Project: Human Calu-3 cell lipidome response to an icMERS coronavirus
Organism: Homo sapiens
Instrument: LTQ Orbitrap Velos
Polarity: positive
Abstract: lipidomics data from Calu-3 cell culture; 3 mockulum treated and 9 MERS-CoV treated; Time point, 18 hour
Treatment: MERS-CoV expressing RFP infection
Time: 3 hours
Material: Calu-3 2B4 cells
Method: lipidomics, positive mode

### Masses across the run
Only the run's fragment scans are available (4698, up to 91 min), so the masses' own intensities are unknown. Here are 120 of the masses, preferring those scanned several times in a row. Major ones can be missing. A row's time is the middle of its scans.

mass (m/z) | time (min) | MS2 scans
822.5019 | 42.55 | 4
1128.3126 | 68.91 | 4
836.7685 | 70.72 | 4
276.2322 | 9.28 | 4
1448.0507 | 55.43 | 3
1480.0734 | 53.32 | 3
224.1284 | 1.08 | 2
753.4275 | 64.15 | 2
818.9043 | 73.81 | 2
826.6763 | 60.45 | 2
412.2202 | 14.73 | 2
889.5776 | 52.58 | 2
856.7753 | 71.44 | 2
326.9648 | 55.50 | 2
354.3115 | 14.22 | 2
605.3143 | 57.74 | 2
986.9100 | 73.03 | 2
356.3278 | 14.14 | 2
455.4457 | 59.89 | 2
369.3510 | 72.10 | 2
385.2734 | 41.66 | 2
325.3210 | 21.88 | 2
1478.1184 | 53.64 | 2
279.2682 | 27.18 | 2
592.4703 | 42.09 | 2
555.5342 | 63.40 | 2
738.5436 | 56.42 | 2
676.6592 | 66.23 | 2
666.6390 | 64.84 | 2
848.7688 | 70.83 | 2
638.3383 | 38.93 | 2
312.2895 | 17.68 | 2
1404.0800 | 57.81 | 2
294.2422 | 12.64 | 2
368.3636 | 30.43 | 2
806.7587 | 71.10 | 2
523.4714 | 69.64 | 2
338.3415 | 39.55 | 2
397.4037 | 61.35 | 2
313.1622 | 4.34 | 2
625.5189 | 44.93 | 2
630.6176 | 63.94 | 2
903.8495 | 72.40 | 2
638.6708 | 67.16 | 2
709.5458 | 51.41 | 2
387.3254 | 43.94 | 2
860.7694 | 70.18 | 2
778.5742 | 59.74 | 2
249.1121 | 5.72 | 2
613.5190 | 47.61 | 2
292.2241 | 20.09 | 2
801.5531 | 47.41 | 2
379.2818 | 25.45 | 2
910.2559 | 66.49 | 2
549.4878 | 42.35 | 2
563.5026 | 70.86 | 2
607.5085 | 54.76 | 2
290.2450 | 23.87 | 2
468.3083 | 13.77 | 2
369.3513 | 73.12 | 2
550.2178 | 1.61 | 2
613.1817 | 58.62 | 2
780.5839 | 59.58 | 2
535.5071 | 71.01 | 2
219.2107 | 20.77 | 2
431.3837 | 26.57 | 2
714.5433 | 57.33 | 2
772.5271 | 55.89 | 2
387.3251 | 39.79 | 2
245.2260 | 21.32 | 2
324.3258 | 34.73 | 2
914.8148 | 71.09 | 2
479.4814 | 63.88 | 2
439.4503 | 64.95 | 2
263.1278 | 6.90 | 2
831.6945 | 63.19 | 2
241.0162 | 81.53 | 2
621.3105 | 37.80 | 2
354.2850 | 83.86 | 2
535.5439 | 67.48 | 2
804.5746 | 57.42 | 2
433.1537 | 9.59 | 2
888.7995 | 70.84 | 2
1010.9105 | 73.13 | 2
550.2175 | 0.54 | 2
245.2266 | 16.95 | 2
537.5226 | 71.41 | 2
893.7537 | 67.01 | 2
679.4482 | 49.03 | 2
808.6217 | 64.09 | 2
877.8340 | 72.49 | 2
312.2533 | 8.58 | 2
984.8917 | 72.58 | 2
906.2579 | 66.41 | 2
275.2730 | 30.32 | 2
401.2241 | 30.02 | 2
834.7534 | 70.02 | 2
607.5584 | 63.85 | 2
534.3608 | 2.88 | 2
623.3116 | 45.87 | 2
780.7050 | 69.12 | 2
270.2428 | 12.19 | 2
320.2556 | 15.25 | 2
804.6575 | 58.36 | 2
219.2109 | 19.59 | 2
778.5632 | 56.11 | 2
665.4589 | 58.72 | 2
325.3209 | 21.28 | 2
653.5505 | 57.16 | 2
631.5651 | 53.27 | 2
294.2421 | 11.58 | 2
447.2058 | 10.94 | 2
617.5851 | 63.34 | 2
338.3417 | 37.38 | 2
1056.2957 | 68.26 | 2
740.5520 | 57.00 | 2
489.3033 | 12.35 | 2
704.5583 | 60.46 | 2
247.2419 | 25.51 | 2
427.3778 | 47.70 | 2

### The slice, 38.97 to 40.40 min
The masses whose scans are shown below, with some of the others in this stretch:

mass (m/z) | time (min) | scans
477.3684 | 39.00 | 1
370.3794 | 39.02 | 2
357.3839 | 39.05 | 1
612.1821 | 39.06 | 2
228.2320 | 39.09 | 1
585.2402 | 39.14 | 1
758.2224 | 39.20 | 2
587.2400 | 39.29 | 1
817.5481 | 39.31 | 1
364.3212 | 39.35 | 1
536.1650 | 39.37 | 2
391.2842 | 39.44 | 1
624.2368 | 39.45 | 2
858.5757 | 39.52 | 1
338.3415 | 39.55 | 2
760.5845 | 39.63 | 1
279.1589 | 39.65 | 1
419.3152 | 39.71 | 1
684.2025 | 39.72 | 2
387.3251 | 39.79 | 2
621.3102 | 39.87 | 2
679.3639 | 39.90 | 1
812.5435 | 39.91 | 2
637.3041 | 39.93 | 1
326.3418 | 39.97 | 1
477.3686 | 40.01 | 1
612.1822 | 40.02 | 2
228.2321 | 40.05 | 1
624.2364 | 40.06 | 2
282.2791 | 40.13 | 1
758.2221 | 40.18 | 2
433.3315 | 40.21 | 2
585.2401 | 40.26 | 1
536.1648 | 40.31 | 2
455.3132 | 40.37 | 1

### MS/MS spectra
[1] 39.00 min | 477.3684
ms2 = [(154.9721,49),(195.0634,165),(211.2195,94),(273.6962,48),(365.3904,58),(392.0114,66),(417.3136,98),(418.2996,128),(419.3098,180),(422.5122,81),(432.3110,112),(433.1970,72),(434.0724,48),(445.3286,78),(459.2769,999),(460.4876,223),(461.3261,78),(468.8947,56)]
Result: Ion formula probably C28H49N2O4+. A better scan would help confirm this.

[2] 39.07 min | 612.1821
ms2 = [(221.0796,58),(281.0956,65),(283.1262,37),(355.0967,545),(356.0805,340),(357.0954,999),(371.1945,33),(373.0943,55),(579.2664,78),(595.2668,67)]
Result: Likely siloxane background ion. A better scan would help confirm this.

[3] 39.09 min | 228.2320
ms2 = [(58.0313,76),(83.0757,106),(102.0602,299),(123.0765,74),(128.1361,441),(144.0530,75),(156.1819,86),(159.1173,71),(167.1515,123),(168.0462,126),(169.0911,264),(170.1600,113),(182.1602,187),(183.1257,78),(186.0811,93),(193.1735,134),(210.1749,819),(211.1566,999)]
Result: Ion formula probably C14H30NO+.

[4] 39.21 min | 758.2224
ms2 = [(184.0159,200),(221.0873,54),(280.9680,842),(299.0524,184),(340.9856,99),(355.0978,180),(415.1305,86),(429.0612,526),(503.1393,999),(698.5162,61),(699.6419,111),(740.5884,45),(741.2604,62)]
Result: Likely siloxane background ion. A better scan would help confirm this.

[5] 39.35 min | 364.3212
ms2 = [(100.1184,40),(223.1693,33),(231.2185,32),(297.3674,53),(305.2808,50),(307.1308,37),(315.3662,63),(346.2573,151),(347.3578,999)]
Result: Ion formula probably C23H42NO2+. Much of the strong signal is not assigned to this ion.

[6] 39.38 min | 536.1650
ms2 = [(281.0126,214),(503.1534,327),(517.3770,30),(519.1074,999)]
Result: Likely siloxane background ion. A better scan would help confirm this.

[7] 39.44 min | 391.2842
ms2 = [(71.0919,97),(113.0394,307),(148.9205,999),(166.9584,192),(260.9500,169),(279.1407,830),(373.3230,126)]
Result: Ion formula probably C24H39O4+. A better scan would help confirm this. Much of the strong signal is not assigned to this ion.

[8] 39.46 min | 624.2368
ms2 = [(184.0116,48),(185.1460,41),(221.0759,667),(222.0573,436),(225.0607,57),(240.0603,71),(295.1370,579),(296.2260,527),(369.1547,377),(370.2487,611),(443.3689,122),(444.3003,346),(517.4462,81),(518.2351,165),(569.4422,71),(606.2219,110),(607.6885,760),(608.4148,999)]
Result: Likely siloxane background ion. A better scan would help confirm this.

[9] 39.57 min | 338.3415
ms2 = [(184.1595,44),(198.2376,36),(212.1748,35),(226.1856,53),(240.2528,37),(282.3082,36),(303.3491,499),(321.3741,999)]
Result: Ion formula probably C22H44NO+. A better scan would help confirm this. Much of the strong signal is not assigned to this ion.

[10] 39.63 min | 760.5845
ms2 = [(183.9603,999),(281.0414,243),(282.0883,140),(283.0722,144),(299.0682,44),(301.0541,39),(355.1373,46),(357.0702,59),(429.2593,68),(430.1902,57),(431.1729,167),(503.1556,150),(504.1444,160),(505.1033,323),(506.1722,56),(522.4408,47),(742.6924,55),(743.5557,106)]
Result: Ion formula probably C42H83NO8P+. Much of the strong signal is not assigned to this ion.

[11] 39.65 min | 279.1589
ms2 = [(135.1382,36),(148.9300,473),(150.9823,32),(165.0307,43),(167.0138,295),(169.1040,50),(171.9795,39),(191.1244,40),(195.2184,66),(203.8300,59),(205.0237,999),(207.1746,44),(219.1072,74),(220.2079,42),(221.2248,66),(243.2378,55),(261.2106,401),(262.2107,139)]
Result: Ion formula probably C16H23O4+. Much of the strong signal is not assigned to this ion.

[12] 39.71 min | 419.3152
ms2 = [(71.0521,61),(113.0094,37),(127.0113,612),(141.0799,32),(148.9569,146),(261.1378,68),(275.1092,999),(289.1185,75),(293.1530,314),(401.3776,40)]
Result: Ion formula probably C26H43O4+. A better scan would help confirm this. Much of the strong signal is not assigned to this ion.

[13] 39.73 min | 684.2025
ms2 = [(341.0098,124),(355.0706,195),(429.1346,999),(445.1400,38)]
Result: Likely siloxane background ion. A better scan would help confirm this.

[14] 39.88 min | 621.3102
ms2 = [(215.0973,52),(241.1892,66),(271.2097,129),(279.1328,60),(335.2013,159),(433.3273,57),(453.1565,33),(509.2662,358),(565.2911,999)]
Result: Composition C33H51O7P2+; not identified further. A better scan would help confirm this. Much of the strong signal is not assigned to this ion.

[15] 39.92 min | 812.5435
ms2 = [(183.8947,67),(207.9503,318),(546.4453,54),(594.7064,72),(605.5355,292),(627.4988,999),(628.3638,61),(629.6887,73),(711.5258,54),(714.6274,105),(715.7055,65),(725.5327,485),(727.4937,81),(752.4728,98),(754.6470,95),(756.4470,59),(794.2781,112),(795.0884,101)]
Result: Ion formula probably C44H79NO10P+. A better scan would help confirm this.
Peak formulas, by exact mass: 605.5355 C35H73O7+ | 628.3638 C32H55NO9P+ (loss of C12H24O)

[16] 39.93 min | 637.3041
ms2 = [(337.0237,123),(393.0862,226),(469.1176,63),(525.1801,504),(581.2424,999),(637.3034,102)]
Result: Losses from the precursor: C4H8 to 581.2424. Tentative formulas, best first: C27H50NaO15+, score 0.53; C29H49O15+, score 0.23. The first would be C27H50O15 as [M+Na]+. If C27H50NaO15+: assigned ions: 581.2424 C23H42NaO15+, 525.1801 C19H34NaO15+, 469.1176 C15H26NaO15+, 393.0862 C11H21O15+.

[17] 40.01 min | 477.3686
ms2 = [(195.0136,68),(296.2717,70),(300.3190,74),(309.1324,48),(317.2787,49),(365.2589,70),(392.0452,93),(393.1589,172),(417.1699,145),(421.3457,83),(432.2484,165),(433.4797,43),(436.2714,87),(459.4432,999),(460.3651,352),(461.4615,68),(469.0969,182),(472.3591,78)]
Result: Ion formula probably C28H49N2O4+. A better scan would help confirm this.

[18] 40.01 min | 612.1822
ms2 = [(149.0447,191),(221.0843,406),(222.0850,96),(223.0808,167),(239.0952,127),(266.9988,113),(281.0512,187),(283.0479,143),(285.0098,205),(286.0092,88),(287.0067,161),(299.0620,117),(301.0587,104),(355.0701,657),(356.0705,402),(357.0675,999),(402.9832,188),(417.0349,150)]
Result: Low-mass fragments fit 149.0447 C5H9O5+.

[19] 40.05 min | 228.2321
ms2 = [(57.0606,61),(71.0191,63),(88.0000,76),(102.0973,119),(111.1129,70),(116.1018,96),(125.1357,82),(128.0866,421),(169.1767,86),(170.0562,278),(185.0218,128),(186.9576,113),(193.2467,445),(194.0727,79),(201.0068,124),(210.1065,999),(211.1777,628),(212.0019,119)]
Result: Ion formula probably C14H30NO+.

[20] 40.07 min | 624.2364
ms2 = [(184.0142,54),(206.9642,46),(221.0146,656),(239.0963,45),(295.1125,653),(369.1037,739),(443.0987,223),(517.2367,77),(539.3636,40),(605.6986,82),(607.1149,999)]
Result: Likely siloxane background ion. A better scan would help confirm this.

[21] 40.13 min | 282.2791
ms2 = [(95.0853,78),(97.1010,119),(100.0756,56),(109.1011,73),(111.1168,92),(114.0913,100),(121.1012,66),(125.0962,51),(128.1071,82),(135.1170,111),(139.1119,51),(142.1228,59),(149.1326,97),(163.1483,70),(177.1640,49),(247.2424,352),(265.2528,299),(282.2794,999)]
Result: A weak lead: FA 18:1 amide, C18H35NO, [M+H]+.
Peak formulas, by exact mass: 95.0853 C7H11+ (loss of C11H25NO) | 97.1010 C7H13+ (loss of C11H23NO) | 100.0756 C5H10NO+ (loss of C13H26) | 109.1011 C8H13+ (loss of C10H23NO) | 111.1168 C8H15+ (loss of C10H21NO) | 114.0913 C6H12NO+ (loss of C12H24) | 121.1012 C9H13+ | 125.0962 C8H13O+ (loss of C10H23N) | 128.1071 C7H14NO+ (loss of C11H22) | 135.1170 C10H15+ | 139.1119 C9H15O+ (loss of C9H21N) | 142.1228 C8H16NO+ (loss of C10H20) | 149.1326 C11H17+ | 247.2424 C18H31+ (loss of H2O + NH3) | 265.2528 C18H33O+ (loss of NH3) | 282.2794 C18H36NO+ precursor

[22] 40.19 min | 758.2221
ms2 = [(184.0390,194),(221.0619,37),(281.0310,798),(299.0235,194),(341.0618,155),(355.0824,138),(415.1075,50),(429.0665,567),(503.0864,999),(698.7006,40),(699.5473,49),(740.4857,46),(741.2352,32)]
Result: Likely siloxane background ion. A better scan would help confirm this.

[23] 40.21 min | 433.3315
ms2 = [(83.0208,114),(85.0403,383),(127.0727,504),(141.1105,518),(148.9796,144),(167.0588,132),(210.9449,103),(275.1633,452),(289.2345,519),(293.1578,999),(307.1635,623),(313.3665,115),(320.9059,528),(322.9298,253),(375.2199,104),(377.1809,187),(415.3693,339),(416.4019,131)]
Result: Ion formula probably C27H45O4+. A better scan would help confirm this. Much of the strong signal is not assigned to this ion.

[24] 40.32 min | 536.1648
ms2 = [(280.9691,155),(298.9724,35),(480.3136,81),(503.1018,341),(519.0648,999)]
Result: Likely siloxane background ion. A better scan would help confirm this.

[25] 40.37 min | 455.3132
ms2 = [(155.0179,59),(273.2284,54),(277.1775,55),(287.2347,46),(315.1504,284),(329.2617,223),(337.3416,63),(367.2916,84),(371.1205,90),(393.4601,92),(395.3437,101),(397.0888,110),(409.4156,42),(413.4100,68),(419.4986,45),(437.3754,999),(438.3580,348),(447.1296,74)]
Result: Ion formula probably C27H44NaO4+. A better scan would help confirm this.

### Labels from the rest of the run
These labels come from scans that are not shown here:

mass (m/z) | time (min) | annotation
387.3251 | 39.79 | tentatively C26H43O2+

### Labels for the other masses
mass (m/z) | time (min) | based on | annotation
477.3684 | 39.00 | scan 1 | tentatively C28H49N2O4+
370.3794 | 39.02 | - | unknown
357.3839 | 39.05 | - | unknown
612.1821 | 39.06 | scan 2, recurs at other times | probably a siloxane background ion (perhaps background, or a peak's tail)
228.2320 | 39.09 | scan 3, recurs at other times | tentatively C14H30NO+ (perhaps background, or a peak's tail)
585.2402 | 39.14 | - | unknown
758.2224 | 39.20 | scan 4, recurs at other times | probably a siloxane background ion (perhaps background, or a peak's tail)
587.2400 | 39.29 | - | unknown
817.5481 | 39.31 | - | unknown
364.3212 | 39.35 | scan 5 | tentatively C23H42NO2+ (the spectrum may be mixed)
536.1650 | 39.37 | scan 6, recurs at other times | probably a siloxane background ion (perhaps background, or a peak's tail)
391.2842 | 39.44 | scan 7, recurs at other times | tentatively C24H39O4+ (the spectrum may be mixed) (perhaps background, or a peak's tail)
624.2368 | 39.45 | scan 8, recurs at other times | probably a siloxane background ion (perhaps background, or a peak's tail)
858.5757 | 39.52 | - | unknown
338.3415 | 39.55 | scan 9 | tentatively C22H44NO+ (the spectrum may be mixed)
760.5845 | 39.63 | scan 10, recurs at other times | tentatively C42H83NO8P+ (the spectrum may be mixed) (perhaps background, or a peak's tail)
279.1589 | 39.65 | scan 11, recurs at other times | tentatively C16H23O4+ (the spectrum may be mixed) (perhaps background, or a peak's tail)
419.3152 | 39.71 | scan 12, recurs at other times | tentatively C26H43O4+ (the spectrum may be mixed) (perhaps background, or a peak's tail)
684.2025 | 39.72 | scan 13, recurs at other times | probably a siloxane background ion (perhaps background, or a peak's tail)
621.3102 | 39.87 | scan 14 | probably C33H51O7P2+ (the spectrum may be mixed)
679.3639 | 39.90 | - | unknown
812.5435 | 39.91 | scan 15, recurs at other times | tentatively C44H79NO10P+ (perhaps background, or a peak's tail)
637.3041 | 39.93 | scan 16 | unknown
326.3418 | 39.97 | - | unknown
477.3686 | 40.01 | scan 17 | tentatively C28H49N2O4+
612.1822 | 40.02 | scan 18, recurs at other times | unknown (perhaps background, or a peak's tail)
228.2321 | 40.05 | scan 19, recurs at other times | tentatively C14H30NO+ (perhaps background, or a peak's tail)
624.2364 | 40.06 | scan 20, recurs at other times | probably a siloxane background ion (perhaps background, or a peak's tail)
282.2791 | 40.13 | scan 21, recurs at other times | tentatively FA 18:1 amide, C18H35NO [M+H]+, usually a lab contaminant (perhaps background, or a peak's tail)
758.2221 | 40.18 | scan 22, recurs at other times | probably a siloxane background ion (perhaps background, or a peak's tail)
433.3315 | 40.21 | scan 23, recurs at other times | tentatively C27H45O4+ (the spectrum may be mixed) (perhaps background, or a peak's tail)
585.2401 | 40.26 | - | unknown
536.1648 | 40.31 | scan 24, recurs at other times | probably a siloxane background ion (perhaps background, or a peak's tail)
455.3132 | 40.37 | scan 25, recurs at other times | tentatively C27H44NaO4+ (perhaps background, or a peak's tail)